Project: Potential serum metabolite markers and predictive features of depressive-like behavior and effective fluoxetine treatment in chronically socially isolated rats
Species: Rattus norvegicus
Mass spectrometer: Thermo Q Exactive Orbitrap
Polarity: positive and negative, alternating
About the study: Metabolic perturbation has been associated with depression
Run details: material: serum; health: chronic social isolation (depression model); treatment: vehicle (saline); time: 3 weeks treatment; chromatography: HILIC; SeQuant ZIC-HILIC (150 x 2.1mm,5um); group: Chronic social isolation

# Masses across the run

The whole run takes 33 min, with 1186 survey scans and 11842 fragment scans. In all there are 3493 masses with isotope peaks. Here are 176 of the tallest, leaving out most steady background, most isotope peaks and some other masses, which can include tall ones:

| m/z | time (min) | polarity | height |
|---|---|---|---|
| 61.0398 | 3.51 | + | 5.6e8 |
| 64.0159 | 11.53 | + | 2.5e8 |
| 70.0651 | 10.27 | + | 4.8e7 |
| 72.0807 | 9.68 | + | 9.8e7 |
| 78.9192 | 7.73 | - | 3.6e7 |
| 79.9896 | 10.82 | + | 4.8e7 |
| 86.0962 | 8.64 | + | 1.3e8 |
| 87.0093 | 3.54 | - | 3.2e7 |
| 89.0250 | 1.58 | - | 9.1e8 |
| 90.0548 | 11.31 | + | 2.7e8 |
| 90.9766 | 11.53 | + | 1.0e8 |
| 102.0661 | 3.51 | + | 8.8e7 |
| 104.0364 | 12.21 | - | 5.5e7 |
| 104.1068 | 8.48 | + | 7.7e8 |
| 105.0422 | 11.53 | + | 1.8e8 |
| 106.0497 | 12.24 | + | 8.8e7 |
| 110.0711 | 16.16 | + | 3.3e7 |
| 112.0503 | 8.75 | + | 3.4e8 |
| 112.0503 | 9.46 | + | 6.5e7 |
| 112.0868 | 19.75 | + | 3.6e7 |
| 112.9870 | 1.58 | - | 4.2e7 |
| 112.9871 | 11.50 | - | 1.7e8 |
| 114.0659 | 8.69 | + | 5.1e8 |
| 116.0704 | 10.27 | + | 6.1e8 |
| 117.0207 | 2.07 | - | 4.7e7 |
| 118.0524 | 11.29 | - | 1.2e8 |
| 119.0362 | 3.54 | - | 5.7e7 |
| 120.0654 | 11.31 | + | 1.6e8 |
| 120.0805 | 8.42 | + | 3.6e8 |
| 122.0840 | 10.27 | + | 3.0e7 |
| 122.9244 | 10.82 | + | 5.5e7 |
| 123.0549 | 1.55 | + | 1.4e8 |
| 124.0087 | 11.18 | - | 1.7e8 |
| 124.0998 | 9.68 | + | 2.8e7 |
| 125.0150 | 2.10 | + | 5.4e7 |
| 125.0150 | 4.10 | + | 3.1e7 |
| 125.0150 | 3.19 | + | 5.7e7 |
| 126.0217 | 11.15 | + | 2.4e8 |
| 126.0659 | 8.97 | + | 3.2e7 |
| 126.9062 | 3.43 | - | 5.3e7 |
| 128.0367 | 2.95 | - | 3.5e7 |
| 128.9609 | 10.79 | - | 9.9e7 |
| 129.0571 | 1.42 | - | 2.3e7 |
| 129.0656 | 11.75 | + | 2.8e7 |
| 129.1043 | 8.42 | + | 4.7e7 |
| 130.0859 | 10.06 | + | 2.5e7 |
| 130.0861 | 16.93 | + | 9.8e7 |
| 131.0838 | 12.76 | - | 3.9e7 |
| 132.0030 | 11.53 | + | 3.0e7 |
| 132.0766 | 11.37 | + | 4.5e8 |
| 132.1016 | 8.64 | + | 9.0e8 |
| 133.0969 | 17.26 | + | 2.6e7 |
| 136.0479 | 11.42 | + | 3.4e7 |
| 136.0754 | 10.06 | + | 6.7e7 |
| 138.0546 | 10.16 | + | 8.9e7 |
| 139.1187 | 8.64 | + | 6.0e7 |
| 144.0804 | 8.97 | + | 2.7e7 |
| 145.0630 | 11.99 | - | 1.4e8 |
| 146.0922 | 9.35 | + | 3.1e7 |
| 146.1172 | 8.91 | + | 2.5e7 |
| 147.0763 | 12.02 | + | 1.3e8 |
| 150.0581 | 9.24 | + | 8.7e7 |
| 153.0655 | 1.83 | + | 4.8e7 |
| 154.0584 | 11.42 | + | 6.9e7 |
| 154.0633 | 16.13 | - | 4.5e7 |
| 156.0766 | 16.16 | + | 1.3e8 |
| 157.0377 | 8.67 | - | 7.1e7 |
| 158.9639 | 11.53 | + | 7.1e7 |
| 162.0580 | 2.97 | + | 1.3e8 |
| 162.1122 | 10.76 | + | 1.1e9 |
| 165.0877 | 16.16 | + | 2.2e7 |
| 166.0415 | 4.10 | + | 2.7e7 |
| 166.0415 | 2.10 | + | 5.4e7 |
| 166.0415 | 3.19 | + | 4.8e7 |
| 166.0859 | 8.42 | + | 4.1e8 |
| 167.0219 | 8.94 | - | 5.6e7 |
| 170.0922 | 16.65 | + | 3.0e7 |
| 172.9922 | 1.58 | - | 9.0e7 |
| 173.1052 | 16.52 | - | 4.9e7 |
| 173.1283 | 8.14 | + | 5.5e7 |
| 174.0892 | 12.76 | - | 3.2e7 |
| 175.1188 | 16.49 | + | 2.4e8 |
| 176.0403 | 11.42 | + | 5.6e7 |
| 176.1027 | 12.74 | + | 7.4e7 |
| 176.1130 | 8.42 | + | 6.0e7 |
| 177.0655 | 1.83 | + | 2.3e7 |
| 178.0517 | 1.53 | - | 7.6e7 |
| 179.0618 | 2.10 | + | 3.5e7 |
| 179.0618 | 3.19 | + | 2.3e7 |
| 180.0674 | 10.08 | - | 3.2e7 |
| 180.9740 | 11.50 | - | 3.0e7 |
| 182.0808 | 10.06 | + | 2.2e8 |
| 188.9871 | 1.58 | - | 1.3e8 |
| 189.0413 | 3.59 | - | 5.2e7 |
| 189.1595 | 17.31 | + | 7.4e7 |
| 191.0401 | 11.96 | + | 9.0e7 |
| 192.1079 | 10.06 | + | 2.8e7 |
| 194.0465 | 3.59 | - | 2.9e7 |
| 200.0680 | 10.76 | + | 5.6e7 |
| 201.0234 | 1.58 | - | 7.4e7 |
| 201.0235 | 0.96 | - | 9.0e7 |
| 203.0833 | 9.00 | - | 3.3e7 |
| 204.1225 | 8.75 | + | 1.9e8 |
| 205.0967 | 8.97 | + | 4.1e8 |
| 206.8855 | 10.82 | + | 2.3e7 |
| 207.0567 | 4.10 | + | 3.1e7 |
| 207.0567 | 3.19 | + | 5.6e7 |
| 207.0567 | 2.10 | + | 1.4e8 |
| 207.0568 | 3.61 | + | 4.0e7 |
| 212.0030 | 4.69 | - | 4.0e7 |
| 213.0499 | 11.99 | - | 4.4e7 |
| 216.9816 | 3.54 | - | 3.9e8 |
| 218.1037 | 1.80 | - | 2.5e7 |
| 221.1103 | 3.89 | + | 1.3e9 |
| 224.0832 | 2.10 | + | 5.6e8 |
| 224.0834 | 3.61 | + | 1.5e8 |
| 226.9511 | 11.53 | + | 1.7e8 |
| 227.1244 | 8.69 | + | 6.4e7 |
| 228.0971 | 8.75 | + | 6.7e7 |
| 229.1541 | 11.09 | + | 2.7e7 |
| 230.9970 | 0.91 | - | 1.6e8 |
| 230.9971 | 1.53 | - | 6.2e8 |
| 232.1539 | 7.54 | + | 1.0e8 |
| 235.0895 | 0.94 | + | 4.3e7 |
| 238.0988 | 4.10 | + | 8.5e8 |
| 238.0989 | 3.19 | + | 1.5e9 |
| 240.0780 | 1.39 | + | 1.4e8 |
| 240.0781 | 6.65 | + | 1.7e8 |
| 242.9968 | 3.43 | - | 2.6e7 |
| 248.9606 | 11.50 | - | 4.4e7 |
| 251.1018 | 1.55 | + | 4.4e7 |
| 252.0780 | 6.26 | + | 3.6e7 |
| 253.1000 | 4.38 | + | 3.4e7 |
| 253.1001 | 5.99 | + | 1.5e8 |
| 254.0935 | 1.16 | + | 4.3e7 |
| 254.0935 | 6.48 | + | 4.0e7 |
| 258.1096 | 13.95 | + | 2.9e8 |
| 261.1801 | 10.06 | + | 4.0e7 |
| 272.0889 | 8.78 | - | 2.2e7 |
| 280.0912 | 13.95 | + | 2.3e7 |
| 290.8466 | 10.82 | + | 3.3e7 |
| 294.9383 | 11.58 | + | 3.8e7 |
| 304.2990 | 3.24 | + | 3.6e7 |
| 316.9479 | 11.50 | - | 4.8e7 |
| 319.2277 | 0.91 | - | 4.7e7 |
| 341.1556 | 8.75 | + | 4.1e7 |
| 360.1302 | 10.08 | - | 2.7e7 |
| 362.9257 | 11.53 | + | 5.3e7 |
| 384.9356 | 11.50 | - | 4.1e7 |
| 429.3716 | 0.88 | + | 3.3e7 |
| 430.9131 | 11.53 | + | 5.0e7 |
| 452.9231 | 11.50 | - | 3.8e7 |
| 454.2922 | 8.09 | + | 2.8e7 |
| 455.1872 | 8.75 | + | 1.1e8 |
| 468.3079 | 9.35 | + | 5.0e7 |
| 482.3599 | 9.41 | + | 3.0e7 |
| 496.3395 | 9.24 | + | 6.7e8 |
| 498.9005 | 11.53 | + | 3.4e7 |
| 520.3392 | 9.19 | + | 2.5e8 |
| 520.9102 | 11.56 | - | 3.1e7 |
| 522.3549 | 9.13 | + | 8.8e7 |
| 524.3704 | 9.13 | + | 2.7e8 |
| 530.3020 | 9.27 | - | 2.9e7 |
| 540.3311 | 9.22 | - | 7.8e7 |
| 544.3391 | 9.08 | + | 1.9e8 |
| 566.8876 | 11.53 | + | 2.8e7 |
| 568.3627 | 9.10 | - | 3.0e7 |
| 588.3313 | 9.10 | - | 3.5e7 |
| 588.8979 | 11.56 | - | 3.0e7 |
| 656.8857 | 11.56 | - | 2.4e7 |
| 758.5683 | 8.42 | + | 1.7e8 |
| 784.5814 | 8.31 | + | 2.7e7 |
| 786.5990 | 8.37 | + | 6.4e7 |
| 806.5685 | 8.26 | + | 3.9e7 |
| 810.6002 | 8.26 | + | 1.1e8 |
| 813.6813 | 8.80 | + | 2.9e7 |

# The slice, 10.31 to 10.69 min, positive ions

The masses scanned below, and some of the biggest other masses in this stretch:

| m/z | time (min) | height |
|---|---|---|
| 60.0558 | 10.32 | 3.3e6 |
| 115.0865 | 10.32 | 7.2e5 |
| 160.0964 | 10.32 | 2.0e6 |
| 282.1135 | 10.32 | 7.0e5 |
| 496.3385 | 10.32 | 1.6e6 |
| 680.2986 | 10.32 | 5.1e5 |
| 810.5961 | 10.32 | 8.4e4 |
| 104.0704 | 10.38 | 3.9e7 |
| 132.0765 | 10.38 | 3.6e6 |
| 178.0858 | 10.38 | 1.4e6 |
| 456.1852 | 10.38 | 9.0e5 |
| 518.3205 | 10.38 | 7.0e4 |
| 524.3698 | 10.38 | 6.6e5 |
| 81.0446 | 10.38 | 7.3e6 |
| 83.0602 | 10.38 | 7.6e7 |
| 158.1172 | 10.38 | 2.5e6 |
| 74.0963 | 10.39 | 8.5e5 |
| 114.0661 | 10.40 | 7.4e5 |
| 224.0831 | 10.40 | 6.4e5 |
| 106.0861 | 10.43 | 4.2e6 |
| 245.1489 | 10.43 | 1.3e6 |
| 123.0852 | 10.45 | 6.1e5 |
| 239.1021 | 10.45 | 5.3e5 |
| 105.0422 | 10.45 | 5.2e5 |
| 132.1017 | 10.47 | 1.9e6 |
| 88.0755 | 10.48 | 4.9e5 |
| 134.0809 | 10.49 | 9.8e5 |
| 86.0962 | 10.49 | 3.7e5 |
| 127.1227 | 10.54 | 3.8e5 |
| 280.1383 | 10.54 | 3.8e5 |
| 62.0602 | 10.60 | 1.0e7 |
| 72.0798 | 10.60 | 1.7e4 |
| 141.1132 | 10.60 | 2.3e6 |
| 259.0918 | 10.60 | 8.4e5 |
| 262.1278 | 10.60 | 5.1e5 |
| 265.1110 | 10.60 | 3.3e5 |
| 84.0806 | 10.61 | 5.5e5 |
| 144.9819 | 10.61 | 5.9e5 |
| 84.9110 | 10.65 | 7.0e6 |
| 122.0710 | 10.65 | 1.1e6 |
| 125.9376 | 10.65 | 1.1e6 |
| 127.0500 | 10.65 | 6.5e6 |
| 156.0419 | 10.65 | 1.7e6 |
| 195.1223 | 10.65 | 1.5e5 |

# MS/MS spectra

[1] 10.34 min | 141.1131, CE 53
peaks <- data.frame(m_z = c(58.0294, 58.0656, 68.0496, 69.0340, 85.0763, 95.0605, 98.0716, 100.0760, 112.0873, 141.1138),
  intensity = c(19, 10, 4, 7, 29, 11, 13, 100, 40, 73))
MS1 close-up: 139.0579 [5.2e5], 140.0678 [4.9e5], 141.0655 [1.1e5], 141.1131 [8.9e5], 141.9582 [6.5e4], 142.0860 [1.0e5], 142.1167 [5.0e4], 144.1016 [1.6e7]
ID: The ion is C6H13N4+.

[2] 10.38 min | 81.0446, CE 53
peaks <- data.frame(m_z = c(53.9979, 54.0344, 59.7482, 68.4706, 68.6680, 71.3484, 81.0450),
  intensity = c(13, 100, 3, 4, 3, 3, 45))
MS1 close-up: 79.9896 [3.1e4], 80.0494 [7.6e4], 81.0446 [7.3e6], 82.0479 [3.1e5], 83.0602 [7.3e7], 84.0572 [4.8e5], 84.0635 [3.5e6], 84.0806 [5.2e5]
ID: Ion C4H5N2+, likely [M+H]+ of C4H4N2; structure open. Estimated probability 0.88.
Assigned peaks: m/z 54.0344 C3H4N+ (loss of HCN); m/z 81.0450 C4H5N2+ precursor
Structure candidates for C4H4N2 [M+H]+, most likely first: Pyrimidine, c1cncnc1: 0.29; Pyridazine, c1ccnnc1: 0.07; Pyrazine, c1cnccn1: 0.07; something else: 0.57

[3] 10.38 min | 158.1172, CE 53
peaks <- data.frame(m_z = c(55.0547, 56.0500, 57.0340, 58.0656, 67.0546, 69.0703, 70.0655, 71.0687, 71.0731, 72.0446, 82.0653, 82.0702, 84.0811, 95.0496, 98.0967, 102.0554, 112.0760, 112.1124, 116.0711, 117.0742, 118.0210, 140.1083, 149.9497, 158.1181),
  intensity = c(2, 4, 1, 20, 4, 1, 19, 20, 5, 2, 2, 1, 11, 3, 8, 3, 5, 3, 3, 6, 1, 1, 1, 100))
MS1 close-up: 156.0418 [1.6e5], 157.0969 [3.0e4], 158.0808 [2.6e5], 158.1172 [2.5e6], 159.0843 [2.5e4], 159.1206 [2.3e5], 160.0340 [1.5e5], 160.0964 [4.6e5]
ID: The ion is C8H16NO2+. Estimated probability 0.98.
Assigned peaks: m/z 55.0547 C4H7+ (loss of C4H9NO2); m/z 56.0500 C3H6N+ (loss of C5H10O2); m/z 57.0340 C3H5O+ (loss of C5H11NO); m/z 58.0656 C3H8N+ (loss of C5H8O2); m/z 67.0546 C5H7+ (loss of C3H9NO2); m/z 69.0703 C5H9+ (loss of C3H7NO2); m/z 70.0655 C4H8N+ (loss of C4H8O2); m/z 72.0446 C3H6NO+ (loss of C5H10O); m/z 82.0653 C5H8N+ (loss of C3H8O2); m/z 84.0811 C5H10N+ (loss of C3H6O2); m/z 95.0496 C6H7O+; m/z 98.0967 C6H12N+ (loss of C2H4O2); m/z 102.0554 C4H8NO2+ (loss of C4H8); m/z 112.0760 C6H10NO+ (loss of C2H6O); m/z 112.1124 C7H14N+ (loss of CH2O2); m/z 116.0711 C5H10NO2+ (loss of C3H6); m/z 140.1083 C8H14NO+ (loss of H2O); m/z 158.1181 C8H16NO2+ precursor

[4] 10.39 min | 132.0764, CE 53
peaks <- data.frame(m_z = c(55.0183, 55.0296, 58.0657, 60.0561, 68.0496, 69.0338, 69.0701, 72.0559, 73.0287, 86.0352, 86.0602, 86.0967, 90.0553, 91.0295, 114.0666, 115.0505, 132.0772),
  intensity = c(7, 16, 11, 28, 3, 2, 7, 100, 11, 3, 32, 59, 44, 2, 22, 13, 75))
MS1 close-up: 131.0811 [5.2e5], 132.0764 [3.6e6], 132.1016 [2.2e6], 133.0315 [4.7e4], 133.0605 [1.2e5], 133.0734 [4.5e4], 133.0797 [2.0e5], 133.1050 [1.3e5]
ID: [M+H]+ of C4H9N3O2, probably 3-Guanidinopropionic acid, NC(N)=NCCC(=O)O. Estimated probability 0.72. Class: Organonitrogen compounds.
Assigned peaks: m/z 55.0183 C3H3O+ (loss of CH7N3O); m/z 55.0296 C2H3N2+ (loss of C2H7NO2); m/z 58.0657 C3H8N+ (loss of CH2N2O2); m/z 73.0287 C3H5O2+ (loss of CH5N3); m/z 90.0553 C3H8NO2+ (loss of CH2N2); m/z 114.0666 C4H8N3O+ (loss of H2O); m/z 115.0505 C4H7N2O2+ (loss of NH3); m/z 132.0772 C4H10N3O2+ precursor
Structure candidates for C4H9N3O2 [M+H]+, most likely first: 3-Guanidinopropionic acid, NC(N)=NCCC(=O)O: 0.72; 3-(hydrazinylmethylideneamino)propanoic acid, NN=CNCCC(=O)O: 0.05; something else: 0.23

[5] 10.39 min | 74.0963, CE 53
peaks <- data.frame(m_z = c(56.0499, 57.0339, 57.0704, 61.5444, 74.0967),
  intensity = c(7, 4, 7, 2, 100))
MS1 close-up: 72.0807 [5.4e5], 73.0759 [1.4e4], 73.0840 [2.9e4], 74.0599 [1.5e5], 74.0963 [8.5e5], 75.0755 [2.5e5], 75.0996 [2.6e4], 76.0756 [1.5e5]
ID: The ion is C4H12N+.

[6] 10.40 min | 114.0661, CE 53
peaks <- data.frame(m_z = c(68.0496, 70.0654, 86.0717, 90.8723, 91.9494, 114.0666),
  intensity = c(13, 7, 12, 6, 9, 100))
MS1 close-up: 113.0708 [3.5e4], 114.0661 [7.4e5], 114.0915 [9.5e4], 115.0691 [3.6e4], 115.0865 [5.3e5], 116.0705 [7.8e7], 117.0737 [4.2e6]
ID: The ion is C4H8N3O+.

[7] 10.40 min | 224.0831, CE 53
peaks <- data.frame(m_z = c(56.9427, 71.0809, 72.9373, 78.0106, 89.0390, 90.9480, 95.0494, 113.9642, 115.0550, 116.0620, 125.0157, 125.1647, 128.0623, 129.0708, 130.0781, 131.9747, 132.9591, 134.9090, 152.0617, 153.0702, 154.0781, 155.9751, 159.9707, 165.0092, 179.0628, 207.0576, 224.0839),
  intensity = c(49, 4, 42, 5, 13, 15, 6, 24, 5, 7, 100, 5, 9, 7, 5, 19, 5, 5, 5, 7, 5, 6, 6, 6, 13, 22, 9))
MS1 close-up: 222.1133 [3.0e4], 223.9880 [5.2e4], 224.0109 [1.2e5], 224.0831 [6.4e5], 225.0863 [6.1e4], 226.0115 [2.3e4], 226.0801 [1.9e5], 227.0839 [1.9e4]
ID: The ion is C12H15ClNO+. Much of the strong signal is not assigned to this ion.

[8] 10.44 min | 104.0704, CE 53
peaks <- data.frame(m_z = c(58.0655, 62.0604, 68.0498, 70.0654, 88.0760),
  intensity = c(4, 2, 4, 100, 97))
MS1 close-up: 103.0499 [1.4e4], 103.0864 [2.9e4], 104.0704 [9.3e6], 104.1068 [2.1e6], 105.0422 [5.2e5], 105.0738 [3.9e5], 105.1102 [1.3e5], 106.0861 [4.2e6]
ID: The ion is C4H10NO2+.

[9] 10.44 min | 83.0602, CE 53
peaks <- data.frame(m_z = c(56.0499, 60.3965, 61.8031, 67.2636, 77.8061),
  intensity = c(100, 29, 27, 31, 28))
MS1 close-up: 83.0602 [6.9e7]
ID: The ion is C4H7N2+. A better scan would help confirm this. Much of the strong signal is not assigned to this ion.

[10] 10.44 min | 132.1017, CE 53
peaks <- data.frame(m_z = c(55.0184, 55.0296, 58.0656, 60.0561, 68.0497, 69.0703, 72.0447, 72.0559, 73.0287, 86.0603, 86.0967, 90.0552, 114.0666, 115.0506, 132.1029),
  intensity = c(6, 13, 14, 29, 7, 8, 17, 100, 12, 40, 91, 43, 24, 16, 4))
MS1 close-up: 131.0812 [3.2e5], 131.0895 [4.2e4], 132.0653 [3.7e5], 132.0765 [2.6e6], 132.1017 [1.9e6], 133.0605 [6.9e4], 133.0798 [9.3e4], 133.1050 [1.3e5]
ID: Ion C6H14NO2+, likely [M+H]+ of C6H13NO2; structure open. Estimated probability 0.84. Class: Carboxylic acids and derivatives. The spectrum may be mixed.
Assigned peaks: m/z 55.0184 C3H3O+; m/z 58.0656 C3H8N+ (loss of C3H6O2); m/z 68.0497 C4H6N+; m/z 69.0703 C5H9+ (loss of CH5NO2); m/z 72.0447 C3H6NO+ (loss of C3H8O); m/z 73.0287 C3H5O2+ (loss of C3H9N); m/z 86.0603 C4H8NO+ (loss of C2H6O); m/z 86.0967 C5H12N+ (loss of CH2O2); m/z 90.0552 C3H8NO2+ (loss of C3H6); m/z 132.1029 C6H14NO2+ precursor

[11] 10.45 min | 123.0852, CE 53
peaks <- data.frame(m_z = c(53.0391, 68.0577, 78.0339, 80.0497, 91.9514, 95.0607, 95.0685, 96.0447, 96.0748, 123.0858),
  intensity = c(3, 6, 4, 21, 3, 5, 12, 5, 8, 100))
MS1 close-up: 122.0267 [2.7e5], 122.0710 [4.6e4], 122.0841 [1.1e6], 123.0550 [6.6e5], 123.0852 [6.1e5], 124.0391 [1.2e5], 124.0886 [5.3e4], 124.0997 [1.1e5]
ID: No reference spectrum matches. Formula: undetermined. Mass differences fit HCN to 96.0748. The spectrum may be mixed.

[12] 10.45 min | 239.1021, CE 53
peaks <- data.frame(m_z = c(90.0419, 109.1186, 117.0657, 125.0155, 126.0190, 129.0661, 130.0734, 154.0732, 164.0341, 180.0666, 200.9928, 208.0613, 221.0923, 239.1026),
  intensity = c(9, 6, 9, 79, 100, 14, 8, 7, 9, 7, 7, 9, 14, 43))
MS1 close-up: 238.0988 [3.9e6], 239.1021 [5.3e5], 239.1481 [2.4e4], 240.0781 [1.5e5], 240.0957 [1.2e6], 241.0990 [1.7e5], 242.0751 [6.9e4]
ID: The ion is C13H17ClNO+. The selected precursor is its M+1 isotope peak.

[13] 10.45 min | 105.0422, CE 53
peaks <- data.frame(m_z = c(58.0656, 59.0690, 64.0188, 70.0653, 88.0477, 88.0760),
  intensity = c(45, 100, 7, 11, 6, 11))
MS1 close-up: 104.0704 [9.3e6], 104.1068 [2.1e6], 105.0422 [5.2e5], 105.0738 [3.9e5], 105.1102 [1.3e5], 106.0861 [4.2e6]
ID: The ion is C4H6N2Na+. Another ion of the same compound would help confirm this. Much of the strong signal is not assigned to this ion. The spectrum may be mixed.

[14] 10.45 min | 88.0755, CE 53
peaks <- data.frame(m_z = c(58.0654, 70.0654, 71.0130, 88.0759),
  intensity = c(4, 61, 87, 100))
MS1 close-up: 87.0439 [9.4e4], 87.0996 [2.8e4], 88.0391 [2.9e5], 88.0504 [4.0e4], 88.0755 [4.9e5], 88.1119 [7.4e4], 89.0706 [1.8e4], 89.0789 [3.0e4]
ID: Ion C4H10NO+, likely [M+H]+ of C4H9NO; structure open.

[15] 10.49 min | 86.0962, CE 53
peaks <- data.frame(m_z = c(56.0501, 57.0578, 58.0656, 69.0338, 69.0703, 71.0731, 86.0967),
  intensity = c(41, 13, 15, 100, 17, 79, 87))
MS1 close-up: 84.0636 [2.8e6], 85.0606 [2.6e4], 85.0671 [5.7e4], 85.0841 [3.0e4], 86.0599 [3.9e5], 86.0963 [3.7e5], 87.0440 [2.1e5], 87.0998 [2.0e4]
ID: Ion formula probably C5H12N+. Possibly formed in the source. Estimated probability 0.67. The spectrum may be mixed.
Assigned peaks: m/z 56.0501 C3H6N+ (loss of C2H6); m/z 58.0656 C3H8N+ (loss of C2H4); m/z 69.0703 C5H9+ (loss of NH3); m/z 86.0967 C5H12N+ precursor

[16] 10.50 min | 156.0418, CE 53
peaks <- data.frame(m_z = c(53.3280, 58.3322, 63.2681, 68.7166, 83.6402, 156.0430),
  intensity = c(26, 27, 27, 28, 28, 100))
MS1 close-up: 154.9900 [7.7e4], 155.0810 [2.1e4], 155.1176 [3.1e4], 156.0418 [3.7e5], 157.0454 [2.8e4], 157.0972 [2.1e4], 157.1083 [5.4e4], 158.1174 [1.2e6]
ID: The ion is C5H11KNO2+. A better scan would help confirm this. Much of the strong signal is not assigned to this ion.

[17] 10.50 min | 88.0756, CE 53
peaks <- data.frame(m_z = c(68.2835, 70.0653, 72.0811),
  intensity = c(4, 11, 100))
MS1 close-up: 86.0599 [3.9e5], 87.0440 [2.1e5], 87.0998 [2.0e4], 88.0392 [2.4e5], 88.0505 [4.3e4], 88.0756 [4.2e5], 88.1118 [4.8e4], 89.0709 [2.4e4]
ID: Ion C4H10NO+, likely [M+H]+ of C4H9NO; structure open.

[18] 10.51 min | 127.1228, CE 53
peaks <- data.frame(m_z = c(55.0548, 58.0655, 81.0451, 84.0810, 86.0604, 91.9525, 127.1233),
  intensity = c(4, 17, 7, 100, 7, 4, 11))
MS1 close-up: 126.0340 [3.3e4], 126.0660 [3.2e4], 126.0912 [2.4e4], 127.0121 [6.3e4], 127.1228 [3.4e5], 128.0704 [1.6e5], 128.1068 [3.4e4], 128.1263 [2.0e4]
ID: Ion C7H15N2+, likely [M+H]+ of C7H14N2; structure open. Estimated probability 0.72.
Assigned peaks: m/z 58.0655 C3H8N+ (loss of C4H7N); m/z 84.0810 C5H10N+ (loss of C2H5N); m/z 127.1233 C7H15N2+ precursor

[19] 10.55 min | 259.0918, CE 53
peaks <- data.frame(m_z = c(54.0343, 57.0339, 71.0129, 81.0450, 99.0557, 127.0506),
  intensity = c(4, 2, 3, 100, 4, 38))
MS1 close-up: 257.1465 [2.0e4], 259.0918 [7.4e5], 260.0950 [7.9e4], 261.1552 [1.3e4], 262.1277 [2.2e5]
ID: Tentatively Imidazoleacetic acid riboside, O=C(O)Cc1cn(C2OC(CO)C(O)C2O)cn1 or a related isomer (C10H14N2O6, [M+H]+). Estimated probability 0.51.
Assigned peaks: m/z 81.0450 C4H5N2+ (loss of C6H10O6); m/z 127.0506 C5H7N2O2+ (loss of C5H8O4)
Structure candidates for C10H14N2O6 [M+H]+, most likely first: Imidazoleacetic acid riboside, O=C(O)Cc1cn(C2OC(CO)C(O)C2O)cn1: 0.41; something else: 0.59

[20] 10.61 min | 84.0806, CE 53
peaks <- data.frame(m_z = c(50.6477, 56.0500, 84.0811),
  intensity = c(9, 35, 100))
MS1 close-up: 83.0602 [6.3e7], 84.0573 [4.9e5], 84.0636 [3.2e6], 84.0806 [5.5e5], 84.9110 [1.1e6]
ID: The ion is C5H10N+. A better scan would help confirm this. Estimated probability 0.98. The spectrum may be mixed.
Assigned peaks: m/z 56.0500 C3H6N+ (loss of C2H4); m/z 84.0811 C5H10N+ precursor
Structure candidates for C5H9N [M+H]+, most likely first: 1,2,3,6-Tetrahydropyridine, C1=CCNCC1: 0.24; 2-methyl-3-methylideneazetidine, C=C1CNC1C: 0.05; 2-Methylbutyronitrile, CCC(C)C#N: 0.05; something else: 0.66

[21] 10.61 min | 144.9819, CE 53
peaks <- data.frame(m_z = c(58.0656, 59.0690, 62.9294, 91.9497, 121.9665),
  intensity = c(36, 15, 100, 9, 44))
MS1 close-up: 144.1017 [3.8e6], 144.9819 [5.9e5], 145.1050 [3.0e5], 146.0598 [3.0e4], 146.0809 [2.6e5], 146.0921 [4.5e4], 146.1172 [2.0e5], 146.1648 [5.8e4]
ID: Reads as inorganic or metal-containing ion. Estimated probability 0.65.

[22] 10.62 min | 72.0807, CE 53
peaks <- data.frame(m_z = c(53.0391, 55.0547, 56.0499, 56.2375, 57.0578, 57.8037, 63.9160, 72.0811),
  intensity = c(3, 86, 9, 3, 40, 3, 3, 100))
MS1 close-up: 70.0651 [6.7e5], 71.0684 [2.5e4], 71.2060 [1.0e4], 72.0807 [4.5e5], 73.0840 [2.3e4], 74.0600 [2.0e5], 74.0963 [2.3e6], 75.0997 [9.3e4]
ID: Ion C4H10N+, likely [M+H]+ of C4H9N; structure open. Estimated probability 0.91.
Assigned peaks: m/z 55.0547 C4H7+ (loss of NH3); m/z 56.0499 C3H6N+ (loss of CH4); m/z 72.0811 C4H10N+ precursor
Structure candidates, most likely first: Pyrrolidine, C1CCNC1 as [M+H]+: 0.24; 1-amino-2-methylpropan-2-ol, CC(C)(O)CN as [M+H-H2O]+: 0.05; something else: 0.71

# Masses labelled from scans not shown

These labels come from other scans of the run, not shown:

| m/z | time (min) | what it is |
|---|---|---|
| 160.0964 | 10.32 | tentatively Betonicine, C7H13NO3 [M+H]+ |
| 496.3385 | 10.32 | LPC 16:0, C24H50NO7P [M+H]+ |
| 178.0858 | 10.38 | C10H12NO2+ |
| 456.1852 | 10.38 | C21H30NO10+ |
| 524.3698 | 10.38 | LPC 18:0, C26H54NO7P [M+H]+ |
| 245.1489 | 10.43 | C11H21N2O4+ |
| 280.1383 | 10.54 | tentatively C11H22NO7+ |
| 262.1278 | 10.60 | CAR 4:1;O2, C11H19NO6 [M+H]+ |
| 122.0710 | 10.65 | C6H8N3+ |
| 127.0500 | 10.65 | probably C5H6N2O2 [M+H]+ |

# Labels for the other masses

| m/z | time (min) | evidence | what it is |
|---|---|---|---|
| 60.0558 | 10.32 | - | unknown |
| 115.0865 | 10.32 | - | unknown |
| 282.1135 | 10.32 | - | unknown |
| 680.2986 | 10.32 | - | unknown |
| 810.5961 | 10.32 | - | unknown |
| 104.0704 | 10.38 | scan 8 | probably C4H10NO2+ |
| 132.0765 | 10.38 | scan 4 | likely 3-Guanidinopropionic acid, C4H9N3O2 [M+H]+ |
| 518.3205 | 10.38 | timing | probably [M+Na]+ of the molecule that gives 496.3385 (LPC 16:0) |
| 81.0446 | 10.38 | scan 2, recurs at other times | probably C4H4N2 [M+H]+ (perhaps background, or a peak's tail) |
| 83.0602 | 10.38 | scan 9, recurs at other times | probably C4H7N2+ (the spectrum may be mixed) (perhaps background, or a peak's tail) |
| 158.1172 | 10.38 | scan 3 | C8H16NO2+ |
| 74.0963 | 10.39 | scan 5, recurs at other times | probably C4H12N+ (perhaps background, or a peak's tail) |
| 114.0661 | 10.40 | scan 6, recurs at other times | probably C4H8N3O+ (perhaps background, or a peak's tail) |
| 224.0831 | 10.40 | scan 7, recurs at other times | probably C12H15ClNO+ (the spectrum may be mixed) (perhaps background, or a peak's tail) |
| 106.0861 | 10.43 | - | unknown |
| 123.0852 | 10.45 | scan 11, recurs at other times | unknown (perhaps background, or a peak's tail) |
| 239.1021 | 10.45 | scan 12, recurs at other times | perhaps an isotope peak of C13H17ClNO+ (perhaps background, or a peak's tail) |
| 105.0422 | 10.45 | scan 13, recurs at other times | probably C4H6N2Na+ (the spectrum may be mixed) (perhaps background, or a peak's tail) |
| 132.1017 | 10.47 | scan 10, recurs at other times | probably C6H13NO2 [M+H]+ (the spectrum may be mixed) (perhaps background, or a peak's tail) |
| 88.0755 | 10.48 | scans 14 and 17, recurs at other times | probably C4H9NO [M+H]+ (perhaps background, or a peak's tail) |
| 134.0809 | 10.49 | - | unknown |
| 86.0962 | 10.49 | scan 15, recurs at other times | tentatively C5H12N+ (the spectrum may be mixed) (perhaps background, or a peak's tail) |
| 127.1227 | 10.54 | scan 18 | probably C7H14N2 [M+H]+ |
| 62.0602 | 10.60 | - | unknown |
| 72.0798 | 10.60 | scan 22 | probably C4H9N [M+H]+ |
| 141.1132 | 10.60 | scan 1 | probably C6H13N4+ |
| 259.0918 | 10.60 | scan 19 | tentatively Imidazoleacetic acid riboside or an isomer, C10H14N2O6 [M+H]+ |
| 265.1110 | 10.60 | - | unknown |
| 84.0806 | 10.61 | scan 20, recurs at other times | probably C5H10N+ (the spectrum may be mixed) (perhaps background, or a peak's tail) |
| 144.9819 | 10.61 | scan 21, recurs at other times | probably an inorganic or metal-containing ion (perhaps background, or a peak's tail) |
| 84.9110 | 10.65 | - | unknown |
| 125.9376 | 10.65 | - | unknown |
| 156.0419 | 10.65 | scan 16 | probably C5H11KNO2+ (the spectrum may be mixed) |
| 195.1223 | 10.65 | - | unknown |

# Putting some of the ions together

- At 10.32 min, 2 masses probably come from one molecule, LPC 16:0 (C24H50NO7P): 496.3385 [M+H]+ and 518.3205 [M+Na]+.